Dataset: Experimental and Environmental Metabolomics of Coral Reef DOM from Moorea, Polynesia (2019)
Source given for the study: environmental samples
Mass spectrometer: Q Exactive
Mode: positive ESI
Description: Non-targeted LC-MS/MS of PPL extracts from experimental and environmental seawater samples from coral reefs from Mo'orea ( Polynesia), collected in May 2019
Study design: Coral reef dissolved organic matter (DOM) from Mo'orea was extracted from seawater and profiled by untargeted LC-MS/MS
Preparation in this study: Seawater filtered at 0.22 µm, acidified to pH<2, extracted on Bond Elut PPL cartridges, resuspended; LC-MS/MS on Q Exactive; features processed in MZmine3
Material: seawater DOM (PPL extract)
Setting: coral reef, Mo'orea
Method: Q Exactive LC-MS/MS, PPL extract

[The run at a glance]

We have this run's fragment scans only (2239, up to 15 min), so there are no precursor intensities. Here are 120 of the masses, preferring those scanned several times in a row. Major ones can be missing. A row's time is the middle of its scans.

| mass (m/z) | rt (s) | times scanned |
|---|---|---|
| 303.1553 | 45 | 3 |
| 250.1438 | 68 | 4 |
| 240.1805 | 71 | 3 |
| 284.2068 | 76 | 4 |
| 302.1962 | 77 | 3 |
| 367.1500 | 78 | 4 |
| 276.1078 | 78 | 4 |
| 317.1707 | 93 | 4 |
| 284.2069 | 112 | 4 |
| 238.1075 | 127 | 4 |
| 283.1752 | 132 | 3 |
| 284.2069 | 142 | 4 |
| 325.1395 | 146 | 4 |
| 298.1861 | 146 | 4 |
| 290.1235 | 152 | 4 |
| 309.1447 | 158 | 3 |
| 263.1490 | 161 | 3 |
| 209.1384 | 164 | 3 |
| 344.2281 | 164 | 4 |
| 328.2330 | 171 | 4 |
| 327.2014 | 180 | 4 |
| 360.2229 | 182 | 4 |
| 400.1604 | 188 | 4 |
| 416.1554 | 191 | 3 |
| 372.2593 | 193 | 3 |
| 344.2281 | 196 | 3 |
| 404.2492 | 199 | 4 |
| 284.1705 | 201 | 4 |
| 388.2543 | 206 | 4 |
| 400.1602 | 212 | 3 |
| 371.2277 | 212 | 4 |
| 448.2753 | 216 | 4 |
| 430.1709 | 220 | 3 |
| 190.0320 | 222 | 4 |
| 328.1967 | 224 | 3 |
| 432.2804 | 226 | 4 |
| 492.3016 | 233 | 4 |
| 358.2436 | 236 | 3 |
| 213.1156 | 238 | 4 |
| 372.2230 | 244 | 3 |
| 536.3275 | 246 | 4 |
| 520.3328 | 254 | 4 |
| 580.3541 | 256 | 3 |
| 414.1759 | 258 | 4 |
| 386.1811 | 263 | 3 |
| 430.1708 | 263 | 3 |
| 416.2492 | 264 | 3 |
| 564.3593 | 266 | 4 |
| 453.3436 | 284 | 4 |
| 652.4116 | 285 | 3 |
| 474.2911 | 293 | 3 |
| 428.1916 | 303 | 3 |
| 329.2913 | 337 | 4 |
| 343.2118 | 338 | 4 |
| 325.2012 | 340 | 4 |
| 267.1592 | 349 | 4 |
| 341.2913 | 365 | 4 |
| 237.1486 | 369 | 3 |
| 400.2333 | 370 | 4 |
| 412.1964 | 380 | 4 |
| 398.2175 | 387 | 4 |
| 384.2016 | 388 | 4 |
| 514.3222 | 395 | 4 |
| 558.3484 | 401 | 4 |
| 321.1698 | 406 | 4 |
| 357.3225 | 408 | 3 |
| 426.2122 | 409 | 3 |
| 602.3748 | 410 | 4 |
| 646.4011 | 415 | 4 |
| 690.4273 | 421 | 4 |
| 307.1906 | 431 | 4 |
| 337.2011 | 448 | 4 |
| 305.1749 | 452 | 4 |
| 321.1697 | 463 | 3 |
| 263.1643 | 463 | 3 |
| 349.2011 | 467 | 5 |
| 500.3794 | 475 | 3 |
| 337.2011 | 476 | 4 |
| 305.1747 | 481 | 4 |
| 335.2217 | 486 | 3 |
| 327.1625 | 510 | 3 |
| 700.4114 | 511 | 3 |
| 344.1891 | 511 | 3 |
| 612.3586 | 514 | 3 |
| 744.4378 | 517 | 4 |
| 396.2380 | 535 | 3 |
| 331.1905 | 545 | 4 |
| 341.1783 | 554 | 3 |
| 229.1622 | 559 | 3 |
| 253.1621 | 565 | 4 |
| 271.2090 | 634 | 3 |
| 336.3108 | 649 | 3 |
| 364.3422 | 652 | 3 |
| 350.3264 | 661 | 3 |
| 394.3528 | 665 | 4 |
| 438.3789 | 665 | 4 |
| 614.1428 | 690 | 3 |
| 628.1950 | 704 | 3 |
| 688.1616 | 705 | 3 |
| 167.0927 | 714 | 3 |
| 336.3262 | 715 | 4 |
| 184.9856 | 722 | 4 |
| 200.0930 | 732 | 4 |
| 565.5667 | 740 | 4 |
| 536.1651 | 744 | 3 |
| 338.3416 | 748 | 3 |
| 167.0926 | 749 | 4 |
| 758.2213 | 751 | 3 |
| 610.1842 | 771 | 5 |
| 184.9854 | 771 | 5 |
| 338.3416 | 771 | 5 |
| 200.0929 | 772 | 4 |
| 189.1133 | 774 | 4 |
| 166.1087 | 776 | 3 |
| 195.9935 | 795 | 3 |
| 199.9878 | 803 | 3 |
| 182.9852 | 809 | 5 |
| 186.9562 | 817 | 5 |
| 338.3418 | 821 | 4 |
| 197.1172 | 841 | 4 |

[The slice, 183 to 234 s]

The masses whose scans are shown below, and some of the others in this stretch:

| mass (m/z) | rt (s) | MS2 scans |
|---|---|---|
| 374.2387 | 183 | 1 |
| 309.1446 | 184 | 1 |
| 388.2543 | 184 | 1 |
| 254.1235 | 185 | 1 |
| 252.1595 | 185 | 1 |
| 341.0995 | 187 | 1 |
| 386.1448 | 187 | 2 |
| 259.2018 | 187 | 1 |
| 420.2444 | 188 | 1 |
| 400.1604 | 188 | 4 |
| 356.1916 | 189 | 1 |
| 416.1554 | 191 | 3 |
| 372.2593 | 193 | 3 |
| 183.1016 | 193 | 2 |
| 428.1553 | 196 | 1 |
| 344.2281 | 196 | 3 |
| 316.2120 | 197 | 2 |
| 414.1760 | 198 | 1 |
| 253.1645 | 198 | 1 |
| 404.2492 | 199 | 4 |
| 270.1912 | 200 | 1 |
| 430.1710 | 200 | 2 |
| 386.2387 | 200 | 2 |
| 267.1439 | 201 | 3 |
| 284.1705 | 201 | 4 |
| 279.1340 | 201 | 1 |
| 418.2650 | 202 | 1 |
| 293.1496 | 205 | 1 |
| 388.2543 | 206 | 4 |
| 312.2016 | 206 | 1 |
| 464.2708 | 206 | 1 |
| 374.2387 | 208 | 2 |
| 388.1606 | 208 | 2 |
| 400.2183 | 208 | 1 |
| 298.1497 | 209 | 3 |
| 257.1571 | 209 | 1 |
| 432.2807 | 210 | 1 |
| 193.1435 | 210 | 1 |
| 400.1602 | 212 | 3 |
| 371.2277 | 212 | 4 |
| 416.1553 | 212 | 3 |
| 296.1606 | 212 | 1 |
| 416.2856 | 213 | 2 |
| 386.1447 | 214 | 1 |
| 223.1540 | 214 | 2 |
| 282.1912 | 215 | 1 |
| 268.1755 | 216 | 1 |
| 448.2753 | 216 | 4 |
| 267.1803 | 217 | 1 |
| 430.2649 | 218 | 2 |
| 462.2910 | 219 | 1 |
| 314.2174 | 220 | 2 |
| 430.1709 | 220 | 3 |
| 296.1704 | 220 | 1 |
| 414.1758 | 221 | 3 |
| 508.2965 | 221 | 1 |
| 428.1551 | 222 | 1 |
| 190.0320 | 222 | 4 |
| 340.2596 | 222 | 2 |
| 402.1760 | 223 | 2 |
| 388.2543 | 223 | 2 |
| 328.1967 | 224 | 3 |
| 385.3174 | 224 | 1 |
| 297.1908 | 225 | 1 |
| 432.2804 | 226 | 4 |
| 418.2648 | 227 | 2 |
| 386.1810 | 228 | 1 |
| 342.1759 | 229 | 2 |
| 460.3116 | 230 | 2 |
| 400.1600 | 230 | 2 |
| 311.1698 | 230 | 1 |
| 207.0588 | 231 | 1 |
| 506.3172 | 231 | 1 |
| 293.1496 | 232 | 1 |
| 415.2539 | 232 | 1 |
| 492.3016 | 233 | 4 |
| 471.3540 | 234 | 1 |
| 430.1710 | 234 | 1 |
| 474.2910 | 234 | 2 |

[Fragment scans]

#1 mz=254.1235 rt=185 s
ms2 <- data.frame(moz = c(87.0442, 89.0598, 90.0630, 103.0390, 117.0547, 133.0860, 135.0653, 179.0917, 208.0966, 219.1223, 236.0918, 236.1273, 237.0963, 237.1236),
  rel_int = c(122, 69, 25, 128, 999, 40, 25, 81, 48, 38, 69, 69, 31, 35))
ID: C9H20NO7+; most likely C9H16O7 as [M+NH4]+. No structure assigned. (p = 0.95).
Peaks:
- 179.0917 C7H15O5+ (C2H5NO2 lost)
- 117.0547 C5H9O3+ (C4H11NO4 lost)
- 103.0390 C4H7O3+ (C5H13NO4 lost)
- 89.0598 C4H9O2+ (C5H11NO5 lost)
- 87.0442 C4H7O2+ (C5H13NO5 lost)

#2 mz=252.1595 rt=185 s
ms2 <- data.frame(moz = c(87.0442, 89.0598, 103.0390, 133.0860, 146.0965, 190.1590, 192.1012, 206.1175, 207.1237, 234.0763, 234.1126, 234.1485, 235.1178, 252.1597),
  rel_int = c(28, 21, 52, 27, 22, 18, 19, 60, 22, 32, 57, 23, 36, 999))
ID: C14H22NO3+; most likely C14H21NO3 as [M+H]+. No structure assigned. (p = 0.76).
Peaks:
- 252.1597 precursor
- 234.1485 C14H20NO2+ (H2O lost)
- 206.1175 C12H16NO2+ (C2H6O lost)
- 192.1012 C11H14NO2+ (C3H8O lost)
- 190.1590 C13H20N+ (CH2O3 lost)
- 146.0965 C10H12N+ (C4H10O3 lost)
- 103.0390 C4H7O3+ (C10H15N lost)
- 87.0442 C4H7O2+ (C10H15NO lost)

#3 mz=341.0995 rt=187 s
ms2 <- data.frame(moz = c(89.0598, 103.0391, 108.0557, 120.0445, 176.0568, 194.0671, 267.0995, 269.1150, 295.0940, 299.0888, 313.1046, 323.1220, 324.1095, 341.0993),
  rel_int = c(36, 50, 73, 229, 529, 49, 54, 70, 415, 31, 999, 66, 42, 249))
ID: Tentatively Nc1nc2ncc(CN(C=O)c3ccc(C(=O)O)cc3)nc2c(=O)[nH]1 (C15H12N6O4, [M+H]+). (p = 0.54).
Peaks:
- 341.0993 precursor
- 313.1046 C14H13N6O3+ (CO lost)
- 295.0940 C14H11N6O2+ (CH2O2 lost)
- 269.1150 C13H13N6O+ (C2O3 lost)
- 267.0995 C13H11N6O+ (C2H2O3 lost)
- 194.0671 C7H8N5O2+ (C8H5NO2 lost)
- 176.0568 C7H6N5O+ (C8H7NO3 lost)
- 120.0445 C7H6NO+
- 108.0557 C5H6N3+
- 103.0391 C4H7O3+
Candidates for C15H12N6O4 [M+H]+, with the chance of each:
- Nc1nc2ncc(CN(C=O)c3ccc(C(=O)O)cc3)nc2c(=O)[nH]1 (54%)
- Nc1nc2ncc(CNc3ccc(C(=O)C(=O)O)cc3)nc2c(=O)[nH]1 (5%)
- something else (41%)

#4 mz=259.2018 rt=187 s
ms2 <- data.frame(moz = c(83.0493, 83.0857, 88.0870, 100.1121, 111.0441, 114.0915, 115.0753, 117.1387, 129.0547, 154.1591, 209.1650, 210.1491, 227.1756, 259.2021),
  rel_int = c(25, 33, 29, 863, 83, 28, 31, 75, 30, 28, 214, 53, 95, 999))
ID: C13H27N2O3+; most likely C13H26N2O3 as [M+H]+. No structure assigned. (p = 0.98).
Peaks:
- 259.2021 precursor
- 227.1756 C12H23N2O2+ (CH4O lost)
- 210.1491 C12H20NO2+
- 209.1650 C12H21N2O+
- 117.1387 C6H17N2+ (C7H10O3 lost)
- 111.0441 C6H7O2+
- 100.1121 C6H14N+ (C7H13NO3 lost)
Candidates for C13H26N2O3 [M+H]+, with the chance of each:
- methyl 6-(6-aminohexylamino)-6-oxohexanoate, COC(=O)CCCCC(=O)NCCCCCCN (45%)
- 7-(6-aminohexylamino)-7-oxoheptanoic acid, NCCCCCCNC(=O)CCCCCC(=O)O (18%)
- something else (37%)

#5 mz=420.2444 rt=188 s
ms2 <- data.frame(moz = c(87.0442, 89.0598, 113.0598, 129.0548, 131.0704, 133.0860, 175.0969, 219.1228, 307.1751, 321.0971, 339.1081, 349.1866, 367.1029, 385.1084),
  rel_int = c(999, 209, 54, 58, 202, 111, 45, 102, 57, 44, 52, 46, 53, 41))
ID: Best ion formula, uncertain: C16H38NO11+. This ion alone may not settle the call. (p = 0.87).
Peaks:
- 349.1866 C16H29O8+
- 307.1751 C14H27O7+
- 219.1228 C10H19O5+
- 175.0969 C8H15O4+
- 133.0860 C6H13O3+
- 131.0704 C6H11O3+
- 129.0548 C6H9O3+
- 113.0598 C6H9O2+
- 89.0598 C4H9O2+
- 87.0442 C4H7O2+

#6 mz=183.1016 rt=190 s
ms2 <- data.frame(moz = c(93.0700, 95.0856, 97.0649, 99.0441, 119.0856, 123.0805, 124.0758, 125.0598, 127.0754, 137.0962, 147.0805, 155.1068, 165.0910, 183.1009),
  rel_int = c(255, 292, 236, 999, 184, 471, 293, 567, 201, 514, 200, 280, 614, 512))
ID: Composition C10H15O3+; not identified further. (p = 1.00).
Peaks:
- 183.1009 precursor
- 165.0910 C10H13O2+ (H2O lost)
- 155.1068 C9H15O2+ (CO lost)
- 147.0805 C10H11O+ (2 H2O lost)
- 137.0962 C9H13O+ (CH2O2 lost)
- 127.0754 C7H11O2+ (C3H4O lost)
- 125.0598 C7H9O2+ (C3H6O lost)
- 123.0805 C8H11O+ (C2H4O2 lost)
- 119.0856 C9H11+ (CH2O2 + H2O lost)
- 99.0441 C5H7O2+ (C5H8O lost)
- 97.0649 C6H9O+ (C4H6O2 lost)
- 95.0856 C7H11+ (C3H4O3 lost)
- 93.0700 C7H9+ (C3H6O3 lost)

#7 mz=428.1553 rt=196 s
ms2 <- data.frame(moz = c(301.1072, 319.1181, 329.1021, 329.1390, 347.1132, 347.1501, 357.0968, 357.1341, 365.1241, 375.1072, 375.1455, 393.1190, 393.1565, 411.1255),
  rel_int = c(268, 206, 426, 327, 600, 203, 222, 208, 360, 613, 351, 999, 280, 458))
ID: Composition C19H26NO10+; not identified further. (p = 0.99).
Peaks:
- 393.1190 C19H21O9+ (H2O + NH3 lost)
- 375.1072 C19H19O8+ (2 H2O + NH3 lost)
- 365.1241 C18H21O8+ (CH5NO2 lost)
- 357.0968 C19H17O7+
- 347.1132 C18H19O7+
- 329.1021 C18H17O6+
- 319.1181 C17H19O6+ (C2H7NO4 lost)
- 301.1072 C17H17O5+

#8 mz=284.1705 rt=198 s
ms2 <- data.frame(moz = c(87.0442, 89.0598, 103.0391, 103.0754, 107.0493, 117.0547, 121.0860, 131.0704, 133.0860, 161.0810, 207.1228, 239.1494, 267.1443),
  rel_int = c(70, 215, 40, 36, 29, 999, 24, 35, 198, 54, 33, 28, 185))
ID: Tentatively COC(=O)COCCOCCOCCOCCO (C11H22O7, [M+NH4]+). (p = 0.69).
Peaks:
- 267.1443 C11H23O7+ (NH3 lost)
- 133.0860 C6H13O3+ (C5H13NO4 lost)
- 117.0547 C5H9O3+
- 89.0598 C4H9O2+ (C7H17NO5 lost)
- 87.0442 C4H7O2+
Candidates for C11H22O7 [M+NH4]+, with the chance of each:
- COC(=O)COCCOCCOCCOCCO (69%)
- something else (31%)

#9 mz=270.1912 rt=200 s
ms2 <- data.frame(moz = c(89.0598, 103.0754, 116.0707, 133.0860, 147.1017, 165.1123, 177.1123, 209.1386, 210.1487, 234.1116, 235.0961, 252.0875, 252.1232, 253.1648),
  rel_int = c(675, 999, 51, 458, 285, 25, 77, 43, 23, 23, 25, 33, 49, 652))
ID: 2,5,8,11,14-Pentaoxahexadecan-16-ol, COCCOCCOCCOCCOCCO; C11H24O6, [M+NH4]+. No standard was run. (p = 0.95). Class: Organooxygen compounds.
Peaks:
- 253.1648 C11H25O6+ (NH3 lost)
- 209.1386 C9H21O5+ (C2H7NO lost)
- 177.1123 C8H17O4+
- 147.1017 C7H15O3+ (*CCOCCOCCOC)
- 133.0860 C6H13O3+
- 103.0754 C5H11O2+ (*CCOCCOC)
- 89.0598 C4H9O2+
Candidates for C11H24O6 [M+NH4]+, with the chance of each:
- 2,5,8,11,14-Pentaoxahexadecan-16-ol, COCCOCCOCCOCCOCCO (95%)
- something else (5%)

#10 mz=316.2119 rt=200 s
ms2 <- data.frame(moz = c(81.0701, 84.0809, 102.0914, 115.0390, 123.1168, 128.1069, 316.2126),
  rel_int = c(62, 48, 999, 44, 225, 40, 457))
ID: C16H30NO5+; most likely C16H29NO5 as [M+H]+. No structure assigned. (p = 0.91). Class: Fatty Acyls.
Peaks:
- 316.2126 precursor
- 128.1069 C7H14NO+ (C9H16O4 lost)
- 123.1168 C9H15+ (C7H15NO5 lost)
- 115.0390 C5H7O3+
- 102.0914 C5H12NO+
- 84.0809 C5H10N+
- 81.0701 C6H9+
Candidates for C16H29NO5 [M+H]+, with the chance of each:
- COC(=O)CCC(=O)OCCN1C(C)(C)CC(O)CC1(C)C (9%)
- CC1(C)CC(OC(=O)CCCC(=O)O)CC(C)(C)N1CCO (in silico) (3%)
- COC(=O)CCC(=O)OC1CC(C)(C)N(CCO)C(C)(C)C1 (in silico) (3%)
- something else (85%)

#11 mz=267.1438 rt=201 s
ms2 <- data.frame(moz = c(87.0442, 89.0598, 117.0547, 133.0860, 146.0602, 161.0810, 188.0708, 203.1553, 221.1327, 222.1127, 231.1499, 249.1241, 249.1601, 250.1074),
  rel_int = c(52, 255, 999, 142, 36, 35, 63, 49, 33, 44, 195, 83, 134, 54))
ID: Elutes with scan 8, and together they fit one molecule, C11H22O7, as [M+NH4]+ there and [M+H]+ here. The ion is then C11H23O7+.
Peaks:
- 133.0860 C6H13O3+ (C5H10O4 lost)
- 117.0547 C5H9O3+ (C6H14O4 lost)
- 89.0598 C4H9O2+ (C7H14O5 lost)
- 87.0442 C4H7O2+ (C7H16O5 lost)

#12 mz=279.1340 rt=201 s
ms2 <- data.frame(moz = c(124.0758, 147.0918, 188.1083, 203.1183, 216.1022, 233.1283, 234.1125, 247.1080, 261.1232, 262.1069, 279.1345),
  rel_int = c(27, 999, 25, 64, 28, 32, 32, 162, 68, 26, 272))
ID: C14H19N2O4+; most likely C14H18N2O4 as [M+H]+. No structure assigned. (p = 0.80).
Peaks:
- 279.1345 precursor
- 261.1232 C14H17N2O3+ (H2O lost)
- 247.1080 C13H15N2O3+ (CH4O lost)
- 203.1183 C12H15N2O+ (C2H4O3 lost)
- 147.0918 C9H11N2+ (C5H8O4 lost)
Candidates for C14H18N2O4 [M+H]+, with the chance of each:
- alpha-ribazole, Cc1cc2ncn(C3OC(CO)C(O)C3O)c2cc1C (13%)
- something else (87%)

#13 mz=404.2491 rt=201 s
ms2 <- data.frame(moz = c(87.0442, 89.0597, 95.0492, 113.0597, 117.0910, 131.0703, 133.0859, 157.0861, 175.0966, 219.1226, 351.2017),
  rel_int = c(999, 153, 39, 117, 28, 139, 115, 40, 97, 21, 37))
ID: Composition C16H38NO10+; not identified further. This ion alone may not settle the call. (p = 0.97).
Peaks:
- 175.0966 C8H15O4+
- 133.0859 C6H13O3+
- 131.0703 C6H11O3+
- 113.0597 C6H9O2+
- 89.0597 C4H9O2+
- 87.0442 C4H7O2+

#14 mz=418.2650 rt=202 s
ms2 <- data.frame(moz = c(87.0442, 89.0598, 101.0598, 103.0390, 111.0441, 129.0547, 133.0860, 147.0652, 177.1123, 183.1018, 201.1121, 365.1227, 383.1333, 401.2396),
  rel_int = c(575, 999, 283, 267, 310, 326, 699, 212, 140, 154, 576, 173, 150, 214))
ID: C17H40NO10+; most likely C17H36O10 as [M+NH4]+. No structure assigned. (p = 0.94).
Peaks:
- 401.2396 C17H37O10+ (NH3 lost)
- 201.1121 C10H17O4+
- 183.1018 C10H15O3+
- 177.1123 C8H17O4+
- 147.0652 C6H11O4+
- 133.0860 C6H13O3+
- 129.0547 C6H9O3+
- 111.0441 C6H7O2+
- 103.0390 C4H7O3+
- 101.0598 C5H9O2+
- 89.0598 C4H9O2+
- 87.0442 C4H7O2+

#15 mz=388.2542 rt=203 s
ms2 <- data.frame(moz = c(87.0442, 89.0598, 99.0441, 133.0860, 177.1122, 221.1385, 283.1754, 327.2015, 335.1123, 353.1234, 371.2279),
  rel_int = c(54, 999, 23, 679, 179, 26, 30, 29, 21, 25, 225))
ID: Octaethylene glycol, OCCOCCOCCOCCOCCOCCOCCOCCO; C16H34O9, [M+NH4]+. No standard was run. (p = 0.91).
Peaks:
- 371.2279 C16H35O9+ (NH3 lost)
- 177.1122 C8H17O4+ (*CCOCCOCCOCCO)
- 133.0860 C6H13O3+ (*CCOCCOCCO)
- 89.0598 C4H9O2+ (*CCOCCO)
- 87.0442 C4H7O2+
Candidates for C16H34O9 [M+NH4]+, with the chance of each:
- Octaethylene glycol, OCCOCCOCCOCCOCCOCCOCCOCCO (91%)
- something else (9%)

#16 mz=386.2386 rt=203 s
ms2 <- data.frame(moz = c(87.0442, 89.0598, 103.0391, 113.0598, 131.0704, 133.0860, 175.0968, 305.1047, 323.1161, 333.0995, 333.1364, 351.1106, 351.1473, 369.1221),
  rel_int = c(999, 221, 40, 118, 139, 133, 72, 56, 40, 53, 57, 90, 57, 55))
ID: C16H36NO9+; most likely C16H32O9 as [M+NH4]+. No structure assigned. (p = 0.99).
Peaks:
- 175.0968 C8H15O4+
- 133.0860 C6H13O3+
- 131.0704 C6H11O3+
- 113.0598 C6H9O2+
- 103.0391 C4H7O3+
- 89.0598 C4H9O2+
- 87.0442 C4H7O2+

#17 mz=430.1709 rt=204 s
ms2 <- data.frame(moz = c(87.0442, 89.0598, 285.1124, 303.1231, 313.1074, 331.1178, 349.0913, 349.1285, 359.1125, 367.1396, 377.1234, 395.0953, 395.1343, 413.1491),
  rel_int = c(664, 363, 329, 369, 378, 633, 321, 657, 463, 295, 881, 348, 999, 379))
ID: C19H28NO10+; most likely C19H24O10 as [M+NH4]+. No structure assigned. (p = 0.97).
Peaks:
- 395.1343 C19H23O9+ (H2O + NH3 lost)
- 377.1234 C19H21O8+ (2 H2O + NH3 lost)
- 367.1396 C18H23O8+ (CH5NO2 lost)
- 359.1125 C19H19O7+
- 349.1285 C18H21O7+
- 349.0913 C17H17O8+
- 331.1178 C18H19O6+
- 313.1074 C18H17O5+
- 303.1231 C17H19O5+
- 285.1124 C17H17O4+
- 89.0598 C4H9O2+
- 87.0442 C4H7O2+

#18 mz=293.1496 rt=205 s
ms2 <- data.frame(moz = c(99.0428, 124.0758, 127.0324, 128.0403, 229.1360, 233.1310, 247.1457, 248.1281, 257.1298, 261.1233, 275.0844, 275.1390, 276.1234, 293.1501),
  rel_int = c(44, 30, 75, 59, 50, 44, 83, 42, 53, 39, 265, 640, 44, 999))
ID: Composition C15H21N2O4+; not identified further. (p = 1.00).
Peaks:
- 293.1501 precursor
- 276.1234 C15H18NO4+ (NH3 lost)
- 275.1390 C15H19N2O3+ (H2O lost)
- 261.1233 C14H17N2O3+ (CH4O lost)
- 248.1281 C14H18NO3+ (CH3NO lost)
- 124.0758 C7H10NO+ (C8H11NO3 lost)

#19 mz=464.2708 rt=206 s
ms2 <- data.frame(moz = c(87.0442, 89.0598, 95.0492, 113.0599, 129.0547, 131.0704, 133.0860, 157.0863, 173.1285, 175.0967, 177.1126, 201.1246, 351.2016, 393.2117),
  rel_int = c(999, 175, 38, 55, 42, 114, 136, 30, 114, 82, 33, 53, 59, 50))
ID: Small ions: 173.1285 C8H17N2O2+, 133.0860 C6H13O3+, 131.0704 C6H11O3+, 113.0599 C6H9O2+, 89.0598 C4H9O2+, 87.0442 C4H7O2+. No confident formula. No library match.

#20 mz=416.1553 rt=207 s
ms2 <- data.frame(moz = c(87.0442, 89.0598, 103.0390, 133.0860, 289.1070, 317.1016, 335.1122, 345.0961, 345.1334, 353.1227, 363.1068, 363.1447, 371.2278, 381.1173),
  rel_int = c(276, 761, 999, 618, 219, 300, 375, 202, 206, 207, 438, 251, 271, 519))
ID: C18H26NO10+; most likely C18H22O10 as [M+NH4]+. No structure assigned. (p = 0.97).
Peaks:
- 381.1173 C18H21O9+ (H2O + NH3 lost)
- 363.1068 C18H19O8+ (2 H2O + NH3 lost)
- 353.1227 C17H21O8+ (CH5NO2 lost)
- 345.0961 C18H17O7+
- 335.1122 C17H19O7+
- 317.1016 C17H17O6+
- 289.1070 C16H17O5+
- 133.0860 C6H13O3+
- 103.0390 C4H7O3+
- 89.0598 C4H9O2+
- 87.0442 C4H7O2+

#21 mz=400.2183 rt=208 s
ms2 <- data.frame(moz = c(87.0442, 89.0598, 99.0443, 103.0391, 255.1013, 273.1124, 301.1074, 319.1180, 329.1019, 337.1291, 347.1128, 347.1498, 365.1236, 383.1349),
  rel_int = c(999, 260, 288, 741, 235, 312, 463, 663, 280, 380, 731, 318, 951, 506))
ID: Composition C16H34NO10+; not identified further. This scan alone may not settle the call. Some main peaks are unassigned, so the spectrum may be mixed.

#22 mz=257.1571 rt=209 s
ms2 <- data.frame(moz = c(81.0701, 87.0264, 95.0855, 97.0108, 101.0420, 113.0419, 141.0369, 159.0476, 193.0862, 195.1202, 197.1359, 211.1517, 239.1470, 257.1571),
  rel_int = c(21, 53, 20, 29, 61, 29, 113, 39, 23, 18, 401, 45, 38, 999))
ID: Composition C14H25O2S+; not identified further. (p = 0.98).
Peaks:
- 257.1571 precursor
- 239.1470 C14H23OS+ (H2O lost)
- 211.1517 C13H23S+ (CH2O2 lost)
- 197.1359 C12H21S+ (C2H4O2 lost)
- 195.1202 C12H19S+ (C2H6O2 lost)
- 159.0476 C7H11O2S+ (C7H14 lost)
- 141.0369 C7H9OS+ (C7H16O lost)
- 113.0419 C6H9S+ (C8H16O2 lost)
- 101.0420 C5H9S+ (C9H16O2 lost)
- 97.0108 C5H5S+ (C9H20O2 lost)
- 95.0855 C7H11+ (C7H14O2S lost)
- 87.0264 C4H7S+ (C10H18O2 lost)
- 81.0701 C6H9+ (C8H16O2S lost)

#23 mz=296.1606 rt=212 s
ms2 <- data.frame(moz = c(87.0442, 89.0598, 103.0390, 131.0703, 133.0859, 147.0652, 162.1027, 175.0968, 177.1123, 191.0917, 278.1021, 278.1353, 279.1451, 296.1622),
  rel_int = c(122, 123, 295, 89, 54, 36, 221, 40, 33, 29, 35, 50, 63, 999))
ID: Best ion formula, uncertain: C14H22N3O4+. This ion alone may not settle the call. (p = 0.73).
Peaks:
- 296.1622 precursor
- 175.0968 C8H15O4+ (C6H7N3 lost)
- 162.1027 C9H12N3+ (C5H10O4 lost)
- 147.0652 C6H11O4+ (C8H11N3 lost)
- 131.0703 C6H11O3+ (C8H11N3O lost)
- 103.0390 C4H7O3+ (C10H15N3O lost)
- 87.0442 C4H7O2+

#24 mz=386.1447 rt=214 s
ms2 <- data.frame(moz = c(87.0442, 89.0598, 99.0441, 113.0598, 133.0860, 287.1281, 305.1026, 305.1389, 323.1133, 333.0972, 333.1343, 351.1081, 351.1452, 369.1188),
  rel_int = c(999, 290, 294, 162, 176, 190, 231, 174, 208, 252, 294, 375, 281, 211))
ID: Composition C17H24NO9+; not identified further. (p = 1.00).
Peaks:
- 369.1188 C17H21O9+ (NH3 lost)
- 351.1081 C17H19O8+ (H2O + NH3 lost)
- 333.0972 C17H17O7+ (2 H2O + NH3 lost)
- 323.1133 C16H19O7+ (CH5NO2 lost)
- 305.1026 C16H17O6+
- 133.0860 C6H13O3+
- 113.0598 C6H9O2+
- 99.0441 C5H7O2+
- 89.0598 C4H9O2+
- 87.0442 C4H7O2+

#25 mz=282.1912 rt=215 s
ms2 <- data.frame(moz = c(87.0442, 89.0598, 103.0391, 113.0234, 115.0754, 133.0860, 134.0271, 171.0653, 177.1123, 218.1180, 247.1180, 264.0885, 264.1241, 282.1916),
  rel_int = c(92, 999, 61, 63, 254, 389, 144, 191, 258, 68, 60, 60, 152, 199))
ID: C12H28NO6+; most likely C12H24O6 as [M+NH4]+. No structure assigned. (p = 0.95).
Peaks:
- 282.1916 precursor
- 177.1123 C8H17O4+ (C4H11NO2 lost)
- 133.0860 C6H13O3+ (C6H15NO3 lost)
- 115.0754 C6H11O2+
- 113.0234 C5H5O3+
- 103.0391 C4H7O3+
- 89.0598 C4H9O2+ (C8H19NO4 lost)
- 87.0442 C4H7O2+

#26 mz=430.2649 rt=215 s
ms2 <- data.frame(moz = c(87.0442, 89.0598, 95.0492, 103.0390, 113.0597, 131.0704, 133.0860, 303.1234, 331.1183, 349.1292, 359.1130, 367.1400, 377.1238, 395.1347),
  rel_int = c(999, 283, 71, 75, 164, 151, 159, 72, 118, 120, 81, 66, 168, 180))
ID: C18H40NO10+; most likely C18H36O10 as [M+NH4]+. No structure assigned. (p = 0.96).
Peaks:
- 133.0860 C6H13O3+
- 131.0704 C6H11O3+
- 113.0597 C6H9O2+
- 103.0390 C4H7O3+
- 95.0492 C6H7O+
- 89.0598 C4H9O2+
- 87.0442 C4H7O2+

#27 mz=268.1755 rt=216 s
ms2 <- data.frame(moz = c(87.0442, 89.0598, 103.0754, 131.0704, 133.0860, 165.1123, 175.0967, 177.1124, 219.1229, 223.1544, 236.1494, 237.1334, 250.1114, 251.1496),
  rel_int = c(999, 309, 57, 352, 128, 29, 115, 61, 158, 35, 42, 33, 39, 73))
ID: C11H26NO6+; most likely C11H22O6 as [M+NH4]+. No structure assigned. (p = 0.98).
Peaks:
- 251.1496 C11H23O6+ (NH3 lost)
- 236.1494 C10H22NO5+ (CH4O lost)
- 219.1229 C10H19O5+
- 177.1124 C8H17O4+ (C3H9NO2 lost)
- 175.0967 C8H15O4+
- 133.0860 C6H13O3+ (C5H13NO3 lost)
- 131.0704 C6H11O3+
- 103.0754 C5H11O2+ (C6H15NO4 lost)
- 89.0598 C4H9O2+ (C7H17NO4 lost)
- 87.0442 C4H7O2+
Candidates for C11H22O6 [M+NH4]+, with the chance of each:
- methyl 3-[2-[2-(2-methoxyethoxy)ethoxy]ethoxy]propanoate, COCCOCCOCCOCCC(=O)OC (12%)
- something else (88%)

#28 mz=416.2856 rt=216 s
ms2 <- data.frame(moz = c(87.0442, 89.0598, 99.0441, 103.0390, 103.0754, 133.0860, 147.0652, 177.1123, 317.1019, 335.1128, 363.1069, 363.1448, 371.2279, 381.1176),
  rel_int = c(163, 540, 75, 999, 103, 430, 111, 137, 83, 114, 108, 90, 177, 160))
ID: C18H42NO9+; most likely C18H38O9 as [M+NH4]+. No structure assigned. (p = 0.97).
Peaks:
- 371.2279 C16H35O9+ (C2H7N lost)
- 177.1123 C8H17O4+
- 147.0652 C6H11O4+
- 133.0860 C6H13O3+
- 103.0754 C5H11O2+
- 103.0390 C4H7O3+
- 99.0441 C5H7O2+
- 89.0598 C4H9O2+
- 87.0442 C4H7O2+

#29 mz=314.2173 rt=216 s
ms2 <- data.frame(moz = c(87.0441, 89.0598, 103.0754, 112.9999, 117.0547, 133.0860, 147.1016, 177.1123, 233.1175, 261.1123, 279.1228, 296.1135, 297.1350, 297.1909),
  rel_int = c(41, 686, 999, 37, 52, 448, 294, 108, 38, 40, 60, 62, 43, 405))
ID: C13H32NO7+; most likely C13H28O7 as [M+NH4]+. No structure assigned. (p = 1.00).
Peaks:
- 297.1909 C13H29O7+ (NH3 lost)
- 147.1016 C7H15O3+
- 133.0860 C6H13O3+
- 117.0547 C5H9O3+
- 103.0754 C5H11O2+
- 89.0598 C4H9O2+
- 87.0441 C4H7O2+
Candidates for C13H28O7 [M+NH4]+, with the chance of each:
- hexaethylene glycol monomethyl ether, COCCOCCOCCOCCOCCOCCO (46%)
- something else (54%)

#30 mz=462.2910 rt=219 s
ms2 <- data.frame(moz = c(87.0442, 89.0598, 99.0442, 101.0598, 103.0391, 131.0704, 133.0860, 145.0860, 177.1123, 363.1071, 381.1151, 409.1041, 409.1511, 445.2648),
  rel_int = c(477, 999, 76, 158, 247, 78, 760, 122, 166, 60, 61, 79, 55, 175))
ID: C19H44NO11+; most likely C19H40O11 as [M+NH4]+. No structure assigned. (p = 0.94).
Peaks:
- 445.2648 C19H41O11+ (NH3 lost)
- 177.1123 C8H17O4+
- 145.0860 C7H13O3+
- 133.0860 C6H13O3+
- 131.0704 C6H11O3+
- 103.0391 C4H7O3+
- 101.0598 C5H9O2+
- 99.0442 C5H7O2+
- 89.0598 C4H9O2+
- 87.0442 C4H7O2+
Candidates for C19H40O11 [M+NH4]+, with the chance of each:
- OCCOCCOCCOCCOCCOCCOCCOCCOCC(O)CO (in silico) (8%)
- OCCOCCOCCOCCOCCOCCOCCOCCOCCOCO (3%)
- something else (89%)

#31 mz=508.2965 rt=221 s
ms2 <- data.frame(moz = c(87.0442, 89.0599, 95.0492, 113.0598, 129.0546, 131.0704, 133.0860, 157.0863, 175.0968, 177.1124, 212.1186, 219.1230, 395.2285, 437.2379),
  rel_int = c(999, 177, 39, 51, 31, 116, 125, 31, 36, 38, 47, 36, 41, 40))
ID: Small ions: 133.0860 C6H13O3+, 131.0704 C6H11O3+, 113.0598 C6H9O2+, 89.0599 C4H9O2+, 87.0442 C4H7O2+. No confident formula. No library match.

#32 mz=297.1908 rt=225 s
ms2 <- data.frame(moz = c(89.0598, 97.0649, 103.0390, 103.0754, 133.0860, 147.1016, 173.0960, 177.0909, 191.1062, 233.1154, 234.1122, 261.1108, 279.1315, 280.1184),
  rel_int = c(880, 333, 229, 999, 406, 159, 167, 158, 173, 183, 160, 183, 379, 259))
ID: C13H29O7+; most likely C13H28O7 as [M+H]+. No structure assigned. (p = 0.96).
Peaks:
- 147.1016 C7H15O3+ (C6H14O4 lost)
- 133.0860 C6H13O3+ (C7H16O4 lost)
- 103.0754 C5H11O2+ (C8H18O5 lost)
- 103.0390 C4H7O3+
- 97.0649 C6H9O+
- 89.0598 C4H9O2+
Candidates for C13H28O7 [M+H]+, with the chance of each:
- hexaethylene glycol monomethyl ether, COCCOCCOCCOCCOCCOCCO (46%)
- something else (54%)

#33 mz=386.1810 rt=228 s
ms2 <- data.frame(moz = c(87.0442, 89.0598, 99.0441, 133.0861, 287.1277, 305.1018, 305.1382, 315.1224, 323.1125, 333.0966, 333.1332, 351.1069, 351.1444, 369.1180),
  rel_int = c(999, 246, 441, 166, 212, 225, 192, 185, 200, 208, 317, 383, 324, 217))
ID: C18H28NO8+; most likely C18H24O8 as [M+NH4]+. No structure assigned. (p = 0.97).
Peaks:
- 351.1444 C18H23O7+ (H2O + NH3 lost)
- 333.1332 C18H21O6+ (2 H2O + NH3 lost)
- 323.1125 C16H19O7+
- 315.1224 C18H19O5+
- 305.1382 C17H21O5+
- 305.1018 C16H17O6+
- 287.1277 C17H19O4+
- 133.0861 C6H13O3+
- 99.0441 C5H7O2+
- 89.0598 C4H9O2+
- 87.0442 C4H7O2+

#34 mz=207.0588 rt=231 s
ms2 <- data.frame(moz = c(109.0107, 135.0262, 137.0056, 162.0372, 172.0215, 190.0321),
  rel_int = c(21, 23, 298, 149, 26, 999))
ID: Composition C10H11N2OS+; not identified further. (p = 1.00).
Peaks:
- 190.0321 C10H8NOS+ (NH3 lost)
- 162.0372 C9H8NS+ (CH3NO lost)
- 137.0056 C7H5OS+ (C3H6N2 lost)

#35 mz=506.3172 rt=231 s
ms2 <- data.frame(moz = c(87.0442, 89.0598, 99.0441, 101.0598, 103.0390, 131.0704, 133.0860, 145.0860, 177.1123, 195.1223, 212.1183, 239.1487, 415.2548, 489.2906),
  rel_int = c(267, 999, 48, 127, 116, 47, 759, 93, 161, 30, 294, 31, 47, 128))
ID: C21H48NO12+; most likely C21H44O12 as [M+NH4]+. No structure assigned. (p = 0.97).
Peaks:
- 489.2906 C21H45O12+ (NH3 lost)
- 415.2548 C18H39O10+ (C3H9NO2 lost)
- 177.1123 C8H17O4+
- 145.0860 C7H13O3+
- 133.0860 C6H13O3+
- 131.0704 C6H11O3+
- 103.0390 C4H7O3+
- 101.0598 C5H9O2+
- 99.0441 C5H7O2+
- 89.0598 C4H9O2+
- 87.0442 C4H7O2+
Candidates for C21H44O12 [M+NH4]+, with the chance of each:
- OCCOCCOCCOCCOCCOCC(O)COCCOCCOCCOCCO (in silico) (6%)
- OCCOCCOCCOCCOCCOCCOCC(O)COCCOCCOCCO (in silico) (6%)
- something else (88%)

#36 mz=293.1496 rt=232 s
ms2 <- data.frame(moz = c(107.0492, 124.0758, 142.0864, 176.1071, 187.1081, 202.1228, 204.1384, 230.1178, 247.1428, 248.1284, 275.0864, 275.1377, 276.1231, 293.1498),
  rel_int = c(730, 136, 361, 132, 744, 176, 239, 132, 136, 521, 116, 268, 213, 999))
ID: Composition C15H21N2O4+; not identified further. (p = 0.99).
Peaks:
- 293.1498 precursor
- 276.1231 C15H18NO4+ (NH3 lost)
- 248.1284 C14H18NO3+ (CH3NO lost)
- 230.1178 C14H16NO2+ (CH5NO2 lost)
- 204.1384 C13H18NO+ (C2H3NO3 lost)
- 202.1228 C13H16NO+ (C2H5NO3 lost)
- 187.1081 C8H15N2O3+ (C7H6O lost)
- 176.1071 C11H14NO+ (C4H7NO3 lost)
- 142.0864 C7H12NO2+ (C8H9NO2 lost)
- 124.0758 C7H10NO+ (C8H11NO3 lost)
- 107.0492 C7H7O+ (C8H14N2O3 lost)
Candidates for C15H20N2O4 [M+H]+, with the chance of each:
- Epiderstatin, CC1CC(C)C(O)=NC1=CC(=O)CC1CC(=O)N=C(O)C1 (10%)
- Bripiodionen, CC(C)C1OC(=C2C(=O)C(CC(N)=O)N=C2O)C=CC1C (8%)
- something else (82%)

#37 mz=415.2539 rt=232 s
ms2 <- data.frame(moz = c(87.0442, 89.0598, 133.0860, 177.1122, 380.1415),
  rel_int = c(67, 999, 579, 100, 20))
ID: Nonaethylene glycol, OCCOCCOCCOCCOCCOCCOCCOCCOCCO; C18H38O10, [M+H]+. No standard was run. (p = 0.92).
Peaks:
- 177.1122 C8H17O4+ (*CCOCCOCCOCCO)
- 133.0860 C6H13O3+ (*CCOCCOCCO)
- 89.0598 C4H9O2+ (*CCOCCO)
- 87.0442 C4H7O2+
Candidates for C18H38O10 [M+H]+, with the chance of each:
- Nonaethylene glycol, OCCOCCOCCOCCOCCOCCOCCOCCOCCO (92%)
- something else (8%)

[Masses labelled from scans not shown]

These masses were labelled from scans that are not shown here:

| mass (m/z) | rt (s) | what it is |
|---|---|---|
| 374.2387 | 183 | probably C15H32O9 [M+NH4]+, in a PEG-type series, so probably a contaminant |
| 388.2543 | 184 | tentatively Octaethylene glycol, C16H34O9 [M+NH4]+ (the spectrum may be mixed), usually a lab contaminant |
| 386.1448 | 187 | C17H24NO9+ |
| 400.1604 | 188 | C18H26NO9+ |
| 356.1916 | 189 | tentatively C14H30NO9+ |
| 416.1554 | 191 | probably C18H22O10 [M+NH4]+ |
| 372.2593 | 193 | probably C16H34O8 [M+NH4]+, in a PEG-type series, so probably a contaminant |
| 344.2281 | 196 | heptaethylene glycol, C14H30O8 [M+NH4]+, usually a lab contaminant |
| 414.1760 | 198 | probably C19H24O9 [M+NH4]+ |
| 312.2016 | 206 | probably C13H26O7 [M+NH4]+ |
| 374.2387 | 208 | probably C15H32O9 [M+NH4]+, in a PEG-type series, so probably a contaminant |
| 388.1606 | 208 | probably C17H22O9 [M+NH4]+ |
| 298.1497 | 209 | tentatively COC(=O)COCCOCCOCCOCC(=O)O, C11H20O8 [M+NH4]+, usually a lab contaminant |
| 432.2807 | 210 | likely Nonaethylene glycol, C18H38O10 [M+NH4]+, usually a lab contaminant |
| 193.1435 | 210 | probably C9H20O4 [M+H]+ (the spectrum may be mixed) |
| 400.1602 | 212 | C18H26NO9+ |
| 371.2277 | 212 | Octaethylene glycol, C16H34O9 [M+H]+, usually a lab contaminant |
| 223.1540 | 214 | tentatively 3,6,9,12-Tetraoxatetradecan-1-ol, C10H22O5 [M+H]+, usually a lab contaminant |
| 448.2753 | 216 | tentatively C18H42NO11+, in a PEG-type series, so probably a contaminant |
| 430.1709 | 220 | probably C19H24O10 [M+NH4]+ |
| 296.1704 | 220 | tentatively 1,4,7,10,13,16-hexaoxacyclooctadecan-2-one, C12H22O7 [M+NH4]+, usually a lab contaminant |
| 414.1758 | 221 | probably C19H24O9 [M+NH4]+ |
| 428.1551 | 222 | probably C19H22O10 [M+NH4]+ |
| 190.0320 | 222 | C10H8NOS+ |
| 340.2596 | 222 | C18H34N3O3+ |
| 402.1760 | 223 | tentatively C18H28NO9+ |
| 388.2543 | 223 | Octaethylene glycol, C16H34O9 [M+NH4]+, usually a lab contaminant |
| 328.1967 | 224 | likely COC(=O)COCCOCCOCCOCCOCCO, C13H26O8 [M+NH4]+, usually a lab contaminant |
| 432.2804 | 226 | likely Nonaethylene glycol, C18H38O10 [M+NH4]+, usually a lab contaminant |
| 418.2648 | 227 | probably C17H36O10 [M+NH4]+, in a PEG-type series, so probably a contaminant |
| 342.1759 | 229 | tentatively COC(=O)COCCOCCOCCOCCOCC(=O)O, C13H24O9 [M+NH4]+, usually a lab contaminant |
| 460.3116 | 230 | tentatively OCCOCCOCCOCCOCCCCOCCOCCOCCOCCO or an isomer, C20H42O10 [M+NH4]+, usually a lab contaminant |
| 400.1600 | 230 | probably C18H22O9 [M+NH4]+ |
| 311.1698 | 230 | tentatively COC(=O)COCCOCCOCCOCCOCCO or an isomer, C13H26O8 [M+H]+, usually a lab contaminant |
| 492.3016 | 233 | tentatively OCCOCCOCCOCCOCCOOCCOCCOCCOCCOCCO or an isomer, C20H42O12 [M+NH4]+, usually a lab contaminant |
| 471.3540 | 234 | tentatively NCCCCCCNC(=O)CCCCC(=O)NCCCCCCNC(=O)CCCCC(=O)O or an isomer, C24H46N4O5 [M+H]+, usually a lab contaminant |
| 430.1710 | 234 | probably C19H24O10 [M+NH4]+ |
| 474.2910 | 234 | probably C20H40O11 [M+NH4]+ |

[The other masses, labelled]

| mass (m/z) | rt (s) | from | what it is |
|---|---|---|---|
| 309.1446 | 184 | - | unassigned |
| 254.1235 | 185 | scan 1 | probably C9H16O7 [M+NH4]+ |
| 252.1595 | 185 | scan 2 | probably C14H21NO3 [M+H]+ |
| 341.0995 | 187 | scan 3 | tentatively Nc1nc2ncc(CN(C=O)c3ccc(C(=O)O)cc3)nc2c(=O)[nH]1, C15H12N6O4 [M+H]+ |
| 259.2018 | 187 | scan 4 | probably C13H26N2O3 [M+H]+ |
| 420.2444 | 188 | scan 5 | tentatively C16H38NO11+ |
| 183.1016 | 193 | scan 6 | C10H15O3+ |
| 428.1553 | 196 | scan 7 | C19H26NO10+ |
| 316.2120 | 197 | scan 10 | probably C16H29NO5 [M+H]+ |
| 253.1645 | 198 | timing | probably [M+H]+ of the molecule that gives 270.1912 (2,5,8,11,14-Pentaoxahexadecan-16-ol), usually a lab contaminant |
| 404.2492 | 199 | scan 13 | probably C16H38NO10+, in a PEG-type series, so probably a contaminant |
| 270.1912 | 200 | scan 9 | 2,5,8,11,14-Pentaoxahexadecan-16-ol, C11H24O6 [M+NH4]+, usually a lab contaminant |
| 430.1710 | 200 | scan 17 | probably C19H24O10 [M+NH4]+ |
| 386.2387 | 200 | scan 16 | probably C16H32O9 [M+NH4]+ |
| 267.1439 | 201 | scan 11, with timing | probably [M+H]+ of the molecule that gives 284.1705 (tentatively COC(=O)COCCOCCOCCOCCO), usually a lab contaminant |
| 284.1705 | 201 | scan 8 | tentatively COC(=O)COCCOCCOCCOCCO, C11H22O7 [M+NH4]+, usually a lab contaminant |
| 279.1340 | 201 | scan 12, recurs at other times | probably C14H18N2O4 [M+H]+ (perhaps background, or a peak's tail) |
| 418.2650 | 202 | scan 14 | probably C17H36O10 [M+NH4]+, in a PEG-type series, so probably a contaminant |
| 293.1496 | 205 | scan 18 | C15H21N2O4+ |
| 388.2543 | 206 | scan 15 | Octaethylene glycol, C16H34O9 [M+NH4]+, usually a lab contaminant |
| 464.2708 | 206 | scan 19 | unassigned |
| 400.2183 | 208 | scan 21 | probably C16H34NO10+ (the spectrum may be mixed) |
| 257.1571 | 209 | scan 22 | C14H25O2S+ |
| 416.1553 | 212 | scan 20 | probably C18H22O10 [M+NH4]+ |
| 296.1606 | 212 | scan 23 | tentatively C14H22N3O4+ |
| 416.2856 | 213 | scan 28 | probably C18H38O9 [M+NH4]+, in a PEG-type series, so probably a contaminant |
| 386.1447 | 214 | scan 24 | C17H24NO9+ |
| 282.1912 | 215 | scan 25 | probably C12H24O6 [M+NH4]+, in a PEG-type series, so probably a contaminant |
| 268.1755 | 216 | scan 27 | probably C11H22O6 [M+NH4]+ |
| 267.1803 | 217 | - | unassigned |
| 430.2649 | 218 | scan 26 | probably C18H36O10 [M+NH4]+ |
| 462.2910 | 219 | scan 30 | probably C19H40O11 [M+NH4]+, in a PEG-type series, so probably a contaminant |
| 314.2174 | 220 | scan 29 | probably C13H28O7 [M+NH4]+, in a PEG-type series, so probably a contaminant |
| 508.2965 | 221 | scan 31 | unassigned |
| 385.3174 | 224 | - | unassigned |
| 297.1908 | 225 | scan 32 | probably C13H28O7 [M+H]+ |
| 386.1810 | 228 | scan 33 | probably C18H24O8 [M+NH4]+ |
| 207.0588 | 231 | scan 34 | C10H11N2OS+ |
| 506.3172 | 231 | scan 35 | probably C21H44O12 [M+NH4]+, in a PEG-type series, so probably a contaminant |
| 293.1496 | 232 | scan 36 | C15H21N2O4+ |
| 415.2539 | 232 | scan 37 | Nonaethylene glycol, C18H38O10 [M+H]+, usually a lab contaminant |

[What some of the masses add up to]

- At 200 s, 2 masses probably come from one molecule, 2,5,8,11,14-Pentaoxahexadecan-16-ol (C11H24O6), usually a lab contaminant: 270.1912 [M+NH4]+ and 253.1645 [M+H]+.
- At 201 s, 2 masses probably come from one molecule, tentatively COC(=O)COCCOCCOCCOCCO (C11H22O7), usually a lab contaminant: 284.1705 [M+NH4]+ and 267.1439 [M+H]+.